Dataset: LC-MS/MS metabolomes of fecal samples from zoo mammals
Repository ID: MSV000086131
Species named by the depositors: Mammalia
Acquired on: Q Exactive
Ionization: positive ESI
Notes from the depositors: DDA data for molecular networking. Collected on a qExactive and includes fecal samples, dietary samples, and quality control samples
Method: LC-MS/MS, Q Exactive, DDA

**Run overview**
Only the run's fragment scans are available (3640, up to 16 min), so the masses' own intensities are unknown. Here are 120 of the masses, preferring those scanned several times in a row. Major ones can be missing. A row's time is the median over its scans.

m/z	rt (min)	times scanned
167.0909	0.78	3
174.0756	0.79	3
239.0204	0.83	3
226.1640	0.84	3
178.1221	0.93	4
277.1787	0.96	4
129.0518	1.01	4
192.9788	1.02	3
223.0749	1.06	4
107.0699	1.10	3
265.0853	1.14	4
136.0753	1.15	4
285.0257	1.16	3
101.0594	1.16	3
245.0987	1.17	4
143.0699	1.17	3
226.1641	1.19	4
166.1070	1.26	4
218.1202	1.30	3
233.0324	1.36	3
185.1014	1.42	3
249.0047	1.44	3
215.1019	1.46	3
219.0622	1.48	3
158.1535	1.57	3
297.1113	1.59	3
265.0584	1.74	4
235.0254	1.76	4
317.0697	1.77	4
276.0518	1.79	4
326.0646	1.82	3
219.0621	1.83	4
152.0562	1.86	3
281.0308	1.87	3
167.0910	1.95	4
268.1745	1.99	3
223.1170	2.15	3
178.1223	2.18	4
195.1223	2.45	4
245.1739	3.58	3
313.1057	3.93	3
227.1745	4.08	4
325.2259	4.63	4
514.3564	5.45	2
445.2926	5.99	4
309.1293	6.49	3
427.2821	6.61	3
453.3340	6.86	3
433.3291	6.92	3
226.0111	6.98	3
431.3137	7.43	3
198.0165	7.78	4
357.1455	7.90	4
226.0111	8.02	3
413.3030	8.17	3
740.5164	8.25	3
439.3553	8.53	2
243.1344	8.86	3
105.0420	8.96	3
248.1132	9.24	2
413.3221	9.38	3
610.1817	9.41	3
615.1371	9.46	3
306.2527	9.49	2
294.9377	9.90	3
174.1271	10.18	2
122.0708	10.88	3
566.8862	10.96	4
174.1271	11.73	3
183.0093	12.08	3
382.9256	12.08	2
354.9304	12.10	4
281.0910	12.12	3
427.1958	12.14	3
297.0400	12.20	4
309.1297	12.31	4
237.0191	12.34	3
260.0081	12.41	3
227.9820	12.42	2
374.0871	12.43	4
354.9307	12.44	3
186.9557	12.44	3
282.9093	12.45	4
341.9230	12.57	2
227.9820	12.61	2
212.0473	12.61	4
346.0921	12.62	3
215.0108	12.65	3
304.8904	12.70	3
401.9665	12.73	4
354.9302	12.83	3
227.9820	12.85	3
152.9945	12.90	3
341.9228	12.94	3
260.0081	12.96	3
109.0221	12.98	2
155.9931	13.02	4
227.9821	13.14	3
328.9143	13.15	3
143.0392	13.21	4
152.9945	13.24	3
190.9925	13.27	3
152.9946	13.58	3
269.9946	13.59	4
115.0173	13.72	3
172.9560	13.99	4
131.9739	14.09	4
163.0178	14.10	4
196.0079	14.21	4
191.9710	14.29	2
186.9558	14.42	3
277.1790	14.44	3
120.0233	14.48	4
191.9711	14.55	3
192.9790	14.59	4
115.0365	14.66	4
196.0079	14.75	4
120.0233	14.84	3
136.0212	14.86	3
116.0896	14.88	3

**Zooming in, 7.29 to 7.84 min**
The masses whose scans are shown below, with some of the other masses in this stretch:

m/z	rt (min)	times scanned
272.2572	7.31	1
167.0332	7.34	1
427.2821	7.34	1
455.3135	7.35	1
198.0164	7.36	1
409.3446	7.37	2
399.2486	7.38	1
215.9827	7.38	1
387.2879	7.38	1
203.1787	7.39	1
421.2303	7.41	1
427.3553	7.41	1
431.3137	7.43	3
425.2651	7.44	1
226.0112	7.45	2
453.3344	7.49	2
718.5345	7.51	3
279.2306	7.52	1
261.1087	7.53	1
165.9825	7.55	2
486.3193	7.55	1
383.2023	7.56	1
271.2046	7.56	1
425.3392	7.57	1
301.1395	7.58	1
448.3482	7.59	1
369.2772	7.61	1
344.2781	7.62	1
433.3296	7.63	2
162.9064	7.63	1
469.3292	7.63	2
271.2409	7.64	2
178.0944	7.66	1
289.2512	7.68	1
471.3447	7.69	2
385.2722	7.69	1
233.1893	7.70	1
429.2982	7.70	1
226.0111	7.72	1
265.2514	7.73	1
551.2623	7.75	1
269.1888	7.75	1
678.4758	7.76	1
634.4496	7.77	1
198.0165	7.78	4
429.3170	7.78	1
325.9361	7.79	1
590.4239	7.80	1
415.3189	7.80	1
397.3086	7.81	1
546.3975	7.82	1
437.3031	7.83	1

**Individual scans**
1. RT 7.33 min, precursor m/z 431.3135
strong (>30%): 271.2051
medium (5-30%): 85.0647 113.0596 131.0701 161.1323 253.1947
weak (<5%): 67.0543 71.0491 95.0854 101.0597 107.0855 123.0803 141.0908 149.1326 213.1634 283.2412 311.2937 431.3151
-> Ion formula C27H43O4+; adduct and structure open. Confidence 1.00.
Peak assignments:
- 85.0647 C5H9O+
- 113.0596 C6H9O2+
- 131.0701 C6H11O3+
- 161.1323 C12H17+
- 253.1947 C19H25+
- 271.2051 C19H27O+
- 431.3151 C27H43O4+ precursor

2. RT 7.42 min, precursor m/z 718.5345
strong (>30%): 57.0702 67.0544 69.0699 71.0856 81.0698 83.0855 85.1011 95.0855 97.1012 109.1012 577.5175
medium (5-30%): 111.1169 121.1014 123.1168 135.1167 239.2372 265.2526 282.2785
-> phosphatidylethanolamine; PE 34:1; C39H76NO8P; [M+H]+. Only the total of carbons and double bonds is known.
Peak assignments:
- 57.0702 C4H9+
- 67.0544 C5H7+
- 69.0699 C5H9+
- 71.0856 C5H11+
- 81.0698 C6H9+
- 83.0855 C6H11+
- 85.1011 C6H13+
- 95.0855 C7H11+
- 97.1012 C7H13+
- 109.1012 C8H13+
- 111.1169 C8H15+
- 121.1014 C9H13+
- 123.1168 C9H15+
- 135.1167 C10H15+
- 239.2372 C16H31O+
- 265.2526 C18H33O+
- 282.2785 C18H36NO+
- 577.5175 C37H69O4+

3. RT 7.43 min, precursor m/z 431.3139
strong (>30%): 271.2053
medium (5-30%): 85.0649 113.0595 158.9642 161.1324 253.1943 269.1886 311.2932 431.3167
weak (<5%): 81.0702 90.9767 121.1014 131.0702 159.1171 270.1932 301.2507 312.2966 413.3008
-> Ion formula C27H43O4+; adduct and structure open. Confidence 1.00.
Peak assignments:
- 85.0649 C5H9O+
- 113.0595 C6H9O2+
- 161.1324 C12H17+
- 253.1943 C19H25+
- 271.2053 C19H27O+
- 311.2932 C20H39O2+
- 431.3167 C27H43O4+ precursor

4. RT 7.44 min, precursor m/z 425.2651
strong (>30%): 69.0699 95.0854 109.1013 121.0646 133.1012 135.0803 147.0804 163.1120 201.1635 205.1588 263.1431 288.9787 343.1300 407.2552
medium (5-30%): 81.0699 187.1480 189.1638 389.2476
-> Precursor loses H2O to 407.2552. Small ions: 163.1120 C11H15O+, 135.0803 C9H11O+, 133.1012 C10H13+, 121.0646 C8H9O+, 109.1013 C8H13+, 95.0854 C7H11+, 81.0699 C6H9+, 69.0699 C5H9+. No formula scored well. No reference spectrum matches.

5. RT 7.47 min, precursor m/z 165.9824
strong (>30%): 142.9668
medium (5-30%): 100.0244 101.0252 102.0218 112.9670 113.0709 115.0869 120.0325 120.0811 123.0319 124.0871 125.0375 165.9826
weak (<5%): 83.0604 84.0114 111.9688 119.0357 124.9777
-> No formula scored well. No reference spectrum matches.

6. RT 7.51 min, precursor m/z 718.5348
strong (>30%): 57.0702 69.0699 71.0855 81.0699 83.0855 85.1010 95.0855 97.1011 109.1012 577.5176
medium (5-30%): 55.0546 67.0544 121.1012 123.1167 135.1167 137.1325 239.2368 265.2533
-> Level 3: PE 34:1 | C39H76NO8P | [M+H]+.
Peak assignments:
- 55.0546 C4H7+
- 57.0702 C4H9+
- 67.0544 C5H7+
- 69.0699 C5H9+
- 71.0855 C5H11+
- 81.0699 C6H9+
- 83.0855 C6H11+
- 85.1010 C6H13+
- 95.0855 C7H11+
- 97.1011 C7H13+
- 109.1012 C8H13+
- 121.1012 C9H13+
- 123.1167 C9H15+
- 135.1167 C10H15+
- 137.1325 C10H17+
- 239.2368 C16H31O+
- 265.2533 C18H33O+
- 577.5176 C37H69O4+

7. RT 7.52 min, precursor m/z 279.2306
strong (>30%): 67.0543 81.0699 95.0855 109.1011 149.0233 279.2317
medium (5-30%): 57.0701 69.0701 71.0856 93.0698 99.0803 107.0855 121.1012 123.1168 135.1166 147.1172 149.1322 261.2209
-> Ion formula C18H31O2+; adduct and structure open. Confidence 1.00.
Peak assignments:
- 57.0701 C4H9+
- 67.0543 C5H7+
- 69.0701 C5H9+
- 71.0856 C5H11+
- 81.0699 C6H9+
- 93.0698 C7H9+
- 95.0855 C7H11+
- 99.0803 C6H11O+
- 107.0855 C8H11+
- 109.1011 C8H13+
- 121.1012 C9H13+
- 123.1168 C9H15+
- 135.1166 C10H15+
- 147.1172 C11H15+
- 149.1322 C11H17+
- 261.2209 C18H29O+
- 279.2317 C18H31O2+ precursor

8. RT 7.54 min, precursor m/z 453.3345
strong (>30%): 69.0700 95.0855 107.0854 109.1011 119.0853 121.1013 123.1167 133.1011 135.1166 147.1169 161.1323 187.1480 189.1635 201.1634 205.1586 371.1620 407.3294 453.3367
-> Ion formula C30H45O3+; adduct and structure open. Confidence 1.00.
Peak assignments:
- 69.0700 C5H9+
- 95.0855 C7H11+
- 107.0854 C8H11+
- 109.1011 C8H13+
- 119.0853 C9H11+
- 121.1013 C9H13+
- 123.1167 C9H15+
- 133.1011 C10H13+
- 135.1166 C10H15+
- 147.1169 C11H15+
- 161.1323 C12H17+
- 187.1480 C14H19+
- 189.1635 C14H21+
- 201.1634 C15H21+
- 205.1586 C14H21O+
- 407.3294 C29H43O+
- 453.3367 C30H45O3+ precursor

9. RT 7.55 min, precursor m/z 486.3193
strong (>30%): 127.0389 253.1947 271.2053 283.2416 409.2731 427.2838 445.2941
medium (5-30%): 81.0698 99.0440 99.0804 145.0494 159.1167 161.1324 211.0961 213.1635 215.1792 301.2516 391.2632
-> Tentative composition C29H44NO5+. Confidence 0.61.
Peak assignments:
- 81.0698 C6H9+
- 99.0440 C5H7O2+
- 99.0804 C6H11O+
- 127.0389 C6H7O3+
- 145.0494 C6H9O4+
- 159.1167 C12H15+
- 161.1324 C12H17+
- 211.0961 C11H15O4+
- 213.1635 C16H21+
- 215.1792 C16H23+
- 253.1947 C19H25+
- 271.2053 C19H27O+
- 283.2416 C21H31+
- 301.2516 C21H33O+
- 391.2632 C27H35O2+
- 409.2731 C27H37O3+
- 427.2838 C27H39O4+
- 445.2941 C27H41O5+

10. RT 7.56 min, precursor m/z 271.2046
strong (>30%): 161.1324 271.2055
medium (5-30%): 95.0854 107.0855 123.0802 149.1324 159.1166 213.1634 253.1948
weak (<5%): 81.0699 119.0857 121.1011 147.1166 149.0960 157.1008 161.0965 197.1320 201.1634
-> Ion formula C19H27O+; adduct and structure open. This scan alone may not settle the call. Confidence 0.92.
Peak assignments:
- 95.0854 C7H11+
- 107.0855 C8H11+
- 121.1011 C9H13+
- 123.0802 C8H11O+
- 149.1324 C11H17+
- 159.1166 C12H15+
- 161.0965 C11H13O+
- 161.1324 C12H17+
- 201.1634 C15H21+
- 213.1634 C16H21+
- 253.1948 C19H25+
- 271.2055 C19H27O+ precursor

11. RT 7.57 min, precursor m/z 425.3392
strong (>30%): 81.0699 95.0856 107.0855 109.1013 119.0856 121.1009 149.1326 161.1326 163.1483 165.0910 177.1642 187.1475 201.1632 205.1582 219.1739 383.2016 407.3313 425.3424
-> Likely formula C29H44O2 ([M+H]+, ion C29H45O2+). Confidence 0.91.
Peak assignments:
- 81.0699 C6H9+
- 95.0856 C7H11+
- 107.0855 C8H11+
- 109.1013 C8H13+
- 119.0856 C9H11+
- 121.1009 C9H13+
- 149.1326 C11H17+
- 161.1326 C12H17+
- 163.1483 C12H19+
- 165.0910 C10H13O2+
- 177.1642 C13H21+
- 187.1475 C14H19+
- 201.1632 C15H21+
- 205.1582 C14H21O+
- 219.1739 C15H23O+
- 407.3313 C29H43O+
- 425.3424 C29H45O2+ precursor
Structure candidates for C29H44O2 [M+H]+, most likely first:
- 11% CC1(C)CCC2=C(C1)C1CCC3C4(C)CCC(=O)C(C)(C)C4CCC3(C)C1(C)CC2=O (in silico)
- 5% CC1CCC2(C=O)CCC3(C)C(=CCC4C5(C)CCC(=O)C(C)(C)C5CCC43C)C2C1
- 84% not listed

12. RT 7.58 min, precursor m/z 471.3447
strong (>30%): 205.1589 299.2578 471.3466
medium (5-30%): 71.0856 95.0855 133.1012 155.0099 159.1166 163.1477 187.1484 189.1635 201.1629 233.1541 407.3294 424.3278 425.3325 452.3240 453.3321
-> Ion formula C30H47O4+; adduct and structure open. Confidence 1.00.
Peak assignments:
- 71.0856 C5H11+
- 95.0855 C7H11+
- 133.1012 C10H13+
- 159.1166 C12H15+
- 163.1477 C12H19+
- 187.1484 C14H19+
- 189.1635 C14H21+
- 201.1629 C15H21+
- 205.1589 C14H21O+
- 233.1541 C15H21O2+
- 299.2578 C18H35O3+
- 407.3294 C29H43O+
- 471.3466 C30H47O4+ precursor

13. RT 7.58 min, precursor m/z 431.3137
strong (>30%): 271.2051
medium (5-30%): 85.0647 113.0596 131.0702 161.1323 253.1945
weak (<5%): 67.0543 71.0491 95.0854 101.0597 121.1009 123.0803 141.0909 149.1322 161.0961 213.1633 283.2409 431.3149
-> Ion formula C27H43O4+; adduct and structure open. Confidence 1.00.
Peak assignments:
- 71.0491 C4H7O+
- 85.0647 C5H9O+
- 113.0596 C6H9O2+
- 131.0702 C6H11O3+
- 161.1323 C12H17+
- 253.1945 C19H25+
- 271.2051 C19H27O+
- 431.3149 C27H43O4+ precursor

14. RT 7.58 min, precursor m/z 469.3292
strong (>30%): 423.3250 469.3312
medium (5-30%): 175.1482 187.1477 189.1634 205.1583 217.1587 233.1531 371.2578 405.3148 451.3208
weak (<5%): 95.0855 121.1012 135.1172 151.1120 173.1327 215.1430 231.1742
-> Ion formula C30H45O4+; adduct and structure open. Confidence 1.00.
Peak assignments:
- 95.0855 C7H11+
- 121.1012 C9H13+
- 135.1172 C10H15+
- 151.1120 C10H15O+
- 173.1327 C13H17+
- 175.1482 C13H19+
- 187.1477 C14H19+
- 189.1634 C14H21+
- 205.1583 C14H21O+
- 215.1430 C15H19O+
- 217.1587 C15H21O+
- 231.1742 C16H23O+
- 233.1531 C15H21O2+
- 371.2578 C24H35O3+
- 405.3148 C29H41O+
- 423.3250 C29H43O2+
- 451.3208 C30H43O3+
- 469.3312 C30H45O4+ precursor

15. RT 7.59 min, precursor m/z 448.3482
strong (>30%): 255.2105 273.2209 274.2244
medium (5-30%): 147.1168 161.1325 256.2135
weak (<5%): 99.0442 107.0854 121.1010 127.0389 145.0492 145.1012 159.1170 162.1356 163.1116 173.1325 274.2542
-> Likely formula C28H46O4 ([M+H]+, ion C28H47O4+). The selected precursor is its M+1 isotope peak. Confidence 0.83.

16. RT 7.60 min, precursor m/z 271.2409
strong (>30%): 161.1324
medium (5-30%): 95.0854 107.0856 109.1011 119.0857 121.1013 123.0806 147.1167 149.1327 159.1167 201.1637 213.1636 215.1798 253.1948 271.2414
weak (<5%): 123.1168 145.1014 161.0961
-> Ion formula C20H31+; adduct and structure open. Confidence 1.00.
Peak assignments:
- 95.0854 C7H11+
- 107.0856 C8H11+
- 109.1011 C8H13+
- 119.0857 C9H11+
- 121.1013 C9H13+
- 123.1168 C9H15+
- 145.1014 C11H13+
- 147.1167 C11H15+
- 149.1327 C11H17+
- 159.1167 C12H15+
- 161.1324 C12H17+
- 201.1637 C15H21+
- 213.1636 C16H21+
- 215.1798 C16H23+
- 271.2414 C20H31+ precursor

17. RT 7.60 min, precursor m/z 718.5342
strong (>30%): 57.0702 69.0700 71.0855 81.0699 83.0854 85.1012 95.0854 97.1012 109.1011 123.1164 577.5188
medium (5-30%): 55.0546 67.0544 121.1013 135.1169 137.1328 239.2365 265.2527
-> [M+H]+ of PE 34:1, C39H76NO8P (rule-based lipid annotation).
Peak assignments:
- 55.0546 C4H7+
- 57.0702 C4H9+
- 67.0544 C5H7+
- 69.0700 C5H9+
- 71.0855 C5H11+
- 81.0699 C6H9+
- 83.0854 C6H11+
- 85.1012 C6H13+
- 95.0854 C7H11+
- 97.1012 C7H13+
- 109.1011 C8H13+
- 121.1013 C9H13+
- 123.1164 C9H15+
- 135.1169 C10H15+
- 137.1328 C10H17+
- 239.2365 C16H31O+
- 265.2527 C18H33O+
- 577.5188 C37H69O4+

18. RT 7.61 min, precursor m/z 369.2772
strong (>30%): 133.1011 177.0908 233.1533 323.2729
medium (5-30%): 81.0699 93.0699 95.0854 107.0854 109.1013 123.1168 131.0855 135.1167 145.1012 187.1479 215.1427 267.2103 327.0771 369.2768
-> Ion formula C25H37O2+; adduct and structure open. Confidence 1.00.
Peak assignments:
- 81.0699 C6H9+
- 93.0699 C7H9+
- 95.0854 C7H11+
- 107.0854 C8H11+
- 109.1013 C8H13+
- 123.1168 C9H15+
- 131.0855 C10H11+
- 133.1011 C10H13+
- 135.1167 C10H15+
- 145.1012 C11H13+
- 177.0908 C11H13O2+
- 187.1479 C14H19+
- 215.1427 C15H19O+
- 233.1533 C15H21O2+
- 267.2103 C20H27+
- 323.2729 C24H35+
- 369.2768 C25H37O2+ precursor

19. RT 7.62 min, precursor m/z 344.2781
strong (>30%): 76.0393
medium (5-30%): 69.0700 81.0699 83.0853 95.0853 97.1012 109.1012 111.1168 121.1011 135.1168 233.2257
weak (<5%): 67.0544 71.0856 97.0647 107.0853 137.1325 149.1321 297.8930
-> Ion formula C19H38NO4+; adduct and structure open. Confidence 1.00.
Peak assignments:
- 69.0700 C5H9+
- 71.0856 C5H11+
- 76.0393 C2H6NO2+
- 81.0699 C6H9+
- 83.0853 C6H11+
- 95.0853 C7H11+
- 97.1012 C7H13+
- 109.1012 C8H13+
- 111.1168 C8H15+
- 121.1011 C9H13+
- 135.1168 C10H15+
- 233.2257 C17H29+

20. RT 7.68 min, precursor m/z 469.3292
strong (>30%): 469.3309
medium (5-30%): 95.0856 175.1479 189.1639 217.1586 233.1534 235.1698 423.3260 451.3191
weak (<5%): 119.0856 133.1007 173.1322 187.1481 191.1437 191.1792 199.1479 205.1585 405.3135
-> Ion formula C30H45O4+; adduct and structure open. Confidence 1.00.
Peak assignments:
- 95.0856 C7H11+
- 119.0856 C9H11+
- 133.1007 C10H13+
- 173.1322 C13H17+
- 175.1479 C13H19+
- 187.1481 C14H19+
- 189.1639 C14H21+
- 191.1437 C13H19O+
- 191.1792 C14H23+
- 199.1479 C15H19+
- 205.1585 C14H21O+
- 217.1586 C15H21O+
- 233.1534 C15H21O2+
- 235.1698 C15H23O2+
- 405.3135 C29H41O+
- 423.3260 C29H43O2+
- 451.3191 C30H43O3+
- 469.3309 C30H45O4+ precursor

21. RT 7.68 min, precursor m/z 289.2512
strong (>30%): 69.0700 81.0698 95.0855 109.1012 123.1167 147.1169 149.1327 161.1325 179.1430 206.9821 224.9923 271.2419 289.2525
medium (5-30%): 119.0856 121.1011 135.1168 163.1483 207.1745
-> Ion formula C20H33O+; adduct and structure open. Confidence 1.00.
Peak assignments:
- 69.0700 C5H9+
- 81.0698 C6H9+
- 95.0855 C7H11+
- 109.1012 C8H13+
- 119.0856 C9H11+
- 121.1011 C9H13+
- 123.1167 C9H15+
- 135.1168 C10H15+
- 147.1169 C11H15+
- 149.1327 C11H17+
- 161.1325 C12H17+
- 163.1483 C12H19+
- 179.1430 C12H19O+
- 207.1745 C14H23O+
- 271.2419 C20H31+
- 289.2525 C20H33O+ precursor

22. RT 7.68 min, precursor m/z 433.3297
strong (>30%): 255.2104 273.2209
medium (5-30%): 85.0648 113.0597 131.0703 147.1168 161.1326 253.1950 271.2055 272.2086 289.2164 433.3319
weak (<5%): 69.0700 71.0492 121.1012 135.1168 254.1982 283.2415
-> Likely formula C27H44O4 ([M+H]+, ion C27H45O4+). Confidence 0.91.
Peak assignments:
- 85.0648 C5H9O+
- 113.0597 C6H9O2+
- 121.1012 C9H13+
- 131.0703 C6H11O3+
- 147.1168 C11H15+
- 161.1326 C12H17+
- 255.2104 C19H27+
- 271.2055 C19H27O+
- 273.2209 C19H29O+
- 289.2164 C19H29O2+
- 433.3319 C27H45O4+ precursor

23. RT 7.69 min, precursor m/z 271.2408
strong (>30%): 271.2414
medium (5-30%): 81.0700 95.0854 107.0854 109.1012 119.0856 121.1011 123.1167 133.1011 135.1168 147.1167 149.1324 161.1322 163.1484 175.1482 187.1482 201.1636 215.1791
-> Ion formula C20H31+; adduct and structure open. Confidence 1.00.
Peak assignments:
- 81.0700 C6H9+
- 95.0854 C7H11+
- 107.0854 C8H11+
- 109.1012 C8H13+
- 119.0856 C9H11+
- 121.1011 C9H13+
- 123.1167 C9H15+
- 133.1011 C10H13+
- 135.1168 C10H15+
- 147.1167 C11H15+
- 149.1324 C11H17+
- 161.1322 C12H17+
- 163.1484 C12H19+
- 175.1482 C13H19+
- 187.1482 C14H19+
- 201.1636 C15H21+
- 215.1791 C16H23+
- 271.2414 C20H31+ precursor

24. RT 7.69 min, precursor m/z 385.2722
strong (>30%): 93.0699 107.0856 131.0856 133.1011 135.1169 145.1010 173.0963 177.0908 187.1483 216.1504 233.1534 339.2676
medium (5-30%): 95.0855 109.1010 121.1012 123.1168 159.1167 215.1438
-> Tentative composition C25H37O3+. Confidence 0.88. Likely class: Prenol lipids.
Peak assignments:
- 93.0699 C7H9+
- 95.0855 C7H11+
- 107.0856 C8H11+
- 109.1010 C8H13+
- 121.1012 C9H13+
- 123.1168 C9H15+
- 131.0856 C10H11+
- 133.1011 C10H13+
- 135.1169 C10H15+
- 145.1010 C11H13+
- 159.1167 C12H15+
- 173.0963 C12H13O+
- 177.0908 C11H13O2+
- 187.1483 C14H19+
- 215.1438 C15H19O+
- 216.1504 C15H20O+•
- 233.1534 C15H21O2+
- 339.2676 C24H35O+

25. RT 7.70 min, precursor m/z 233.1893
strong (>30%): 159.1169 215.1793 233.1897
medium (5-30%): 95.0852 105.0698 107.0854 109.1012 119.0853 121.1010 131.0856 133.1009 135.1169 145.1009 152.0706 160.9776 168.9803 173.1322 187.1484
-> Ion formula C16H25O+; adduct and structure open. Confidence 1.00.
Peak assignments:
- 95.0852 C7H11+
- 105.0698 C8H9+
- 107.0854 C8H11+
- 109.1012 C8H13+
- 119.0853 C9H11+
- 121.1010 C9H13+
- 131.0856 C10H11+
- 133.1009 C10H13+
- 135.1169 C10H15+
- 145.1009 C11H13+
- 159.1169 C12H15+
- 173.1322 C13H17+
- 187.1484 C14H19+
- 215.1793 C16H23+
- 233.1897 C16H25O+ precursor

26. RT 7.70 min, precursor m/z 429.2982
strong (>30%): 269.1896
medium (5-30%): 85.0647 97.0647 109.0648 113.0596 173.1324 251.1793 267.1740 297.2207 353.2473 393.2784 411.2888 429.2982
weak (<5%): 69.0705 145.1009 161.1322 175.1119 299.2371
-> Ion formula C27H41O4+; adduct and structure open. Confidence 1.00.
Peak assignments:
- 85.0647 C5H9O+
- 97.0647 C6H9O+
- 109.0648 C7H9O+
- 113.0596 C6H9O2+
- 173.1324 C13H17+
- 251.1793 C19H23+
- 267.1740 C19H23O+
- 269.1896 C19H25O+
- 297.2207 C21H29O+
- 353.2473 C24H33O2+
- 393.2784 C27H37O2+
- 411.2888 C27H39O3+
- 429.2982 C27H41O4+ precursor

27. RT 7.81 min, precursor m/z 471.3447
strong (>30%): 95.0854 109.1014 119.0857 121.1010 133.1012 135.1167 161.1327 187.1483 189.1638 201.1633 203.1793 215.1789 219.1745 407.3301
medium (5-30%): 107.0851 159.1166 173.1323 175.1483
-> Likely formula C30H46O4 ([M+H]+, ion C30H47O4+). Confidence 0.81. Likely class: Prenol lipids.
Peak assignments:
- 95.0854 C7H11+
- 107.0851 C8H11+
- 109.1014 C8H13+
- 119.0857 C9H11+
- 121.1010 C9H13+
- 133.1012 C10H13+
- 135.1167 C10H15+
- 159.1166 C12H15+
- 161.1327 C12H17+
- 173.1323 C13H17+
- 175.1483 C13H19+
- 187.1483 C14H19+
- 189.1638 C14H21+
- 201.1633 C15H21+
- 203.1793 C15H23+
- 215.1789 C16H23+
- 219.1745 C15H23O+
- 407.3301 C29H43O+
Structure candidates, most likely first:
- 4% CC1(C)CCC2(C(=O)O)CCC3(C)C(=CCC4C5(C)CCC(=O)C(C)(CO)C5CCC43C)C2C1 as [M+H]+
- 4% C=C(C)C1CCC2(C(=O)O)CCC3(C)C(CCC4C5(C)CCC(=O)C(C)(C)C5C(O)CC43C)C12 as [M+H]+
- 3% Asiatic Acid, CC1CCC2(C(=O)O)CCC3(C)C(=CCC4C5(C)CC(O)C(O)C(C)(CO)C5CCC43C)C2C1C as [M+H-H2O]+
- 89% not listed

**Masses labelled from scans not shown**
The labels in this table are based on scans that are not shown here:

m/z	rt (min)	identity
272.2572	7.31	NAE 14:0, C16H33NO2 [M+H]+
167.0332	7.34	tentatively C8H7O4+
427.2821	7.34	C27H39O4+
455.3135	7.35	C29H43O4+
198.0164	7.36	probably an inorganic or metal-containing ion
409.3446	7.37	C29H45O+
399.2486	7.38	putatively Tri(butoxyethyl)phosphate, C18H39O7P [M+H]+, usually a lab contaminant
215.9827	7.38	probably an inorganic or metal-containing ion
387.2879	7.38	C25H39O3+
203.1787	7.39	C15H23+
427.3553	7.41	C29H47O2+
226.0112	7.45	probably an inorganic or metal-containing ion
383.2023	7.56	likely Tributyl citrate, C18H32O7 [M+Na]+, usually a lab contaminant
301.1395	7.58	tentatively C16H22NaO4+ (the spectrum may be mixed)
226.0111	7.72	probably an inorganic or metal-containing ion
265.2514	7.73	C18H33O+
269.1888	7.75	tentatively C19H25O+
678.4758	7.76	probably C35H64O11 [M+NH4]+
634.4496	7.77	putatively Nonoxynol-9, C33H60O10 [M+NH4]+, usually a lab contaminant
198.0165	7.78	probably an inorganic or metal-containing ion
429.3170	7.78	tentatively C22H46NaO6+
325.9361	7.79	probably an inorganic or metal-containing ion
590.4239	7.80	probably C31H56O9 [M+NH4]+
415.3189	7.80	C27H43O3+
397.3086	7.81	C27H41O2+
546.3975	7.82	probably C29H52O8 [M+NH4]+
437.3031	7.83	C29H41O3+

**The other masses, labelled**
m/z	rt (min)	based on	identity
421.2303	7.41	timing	probably [M+Na]+ of the molecule that gives 399.2486 (putatively Tri(butoxyethyl)phosphate), usually a lab contaminant
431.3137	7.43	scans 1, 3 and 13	C27H43O4+
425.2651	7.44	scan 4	unknown
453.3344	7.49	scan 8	C30H45O3+
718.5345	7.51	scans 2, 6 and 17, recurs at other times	PE 34:1, C39H76NO8P [M+H]+ (perhaps background, or a peak's tail)
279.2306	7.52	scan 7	C18H31O2+
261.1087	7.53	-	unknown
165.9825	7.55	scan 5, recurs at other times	unknown (perhaps background, or a peak's tail)
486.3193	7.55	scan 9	tentatively C29H44NO5+
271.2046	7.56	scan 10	probably C19H27O+
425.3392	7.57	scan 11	probably C29H44O2 [M+H]+
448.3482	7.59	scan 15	perhaps an isotope peak of C28H47O4+
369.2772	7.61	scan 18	C25H37O2+
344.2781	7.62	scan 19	C19H38NO4+
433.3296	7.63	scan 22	probably C27H44O4 [M+H]+
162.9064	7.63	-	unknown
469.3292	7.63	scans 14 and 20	C30H45O4+
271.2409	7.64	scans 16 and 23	C20H31+
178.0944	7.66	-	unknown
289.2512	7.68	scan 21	C20H33O+
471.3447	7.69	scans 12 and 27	probably C30H46O4 [M+H]+
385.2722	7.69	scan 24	tentatively C25H37O3+
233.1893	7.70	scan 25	C16H25O+
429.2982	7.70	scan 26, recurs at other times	C27H41O4+ (perhaps background, or a peak's tail)
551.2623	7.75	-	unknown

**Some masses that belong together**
- At 7.38 min, 2 masses probably come from one molecule, putatively Tri(butoxyethyl)phosphate (C18H39O7P), usually a lab contaminant: 399.2486 [M+H]+ and 421.2303 [M+Na]+.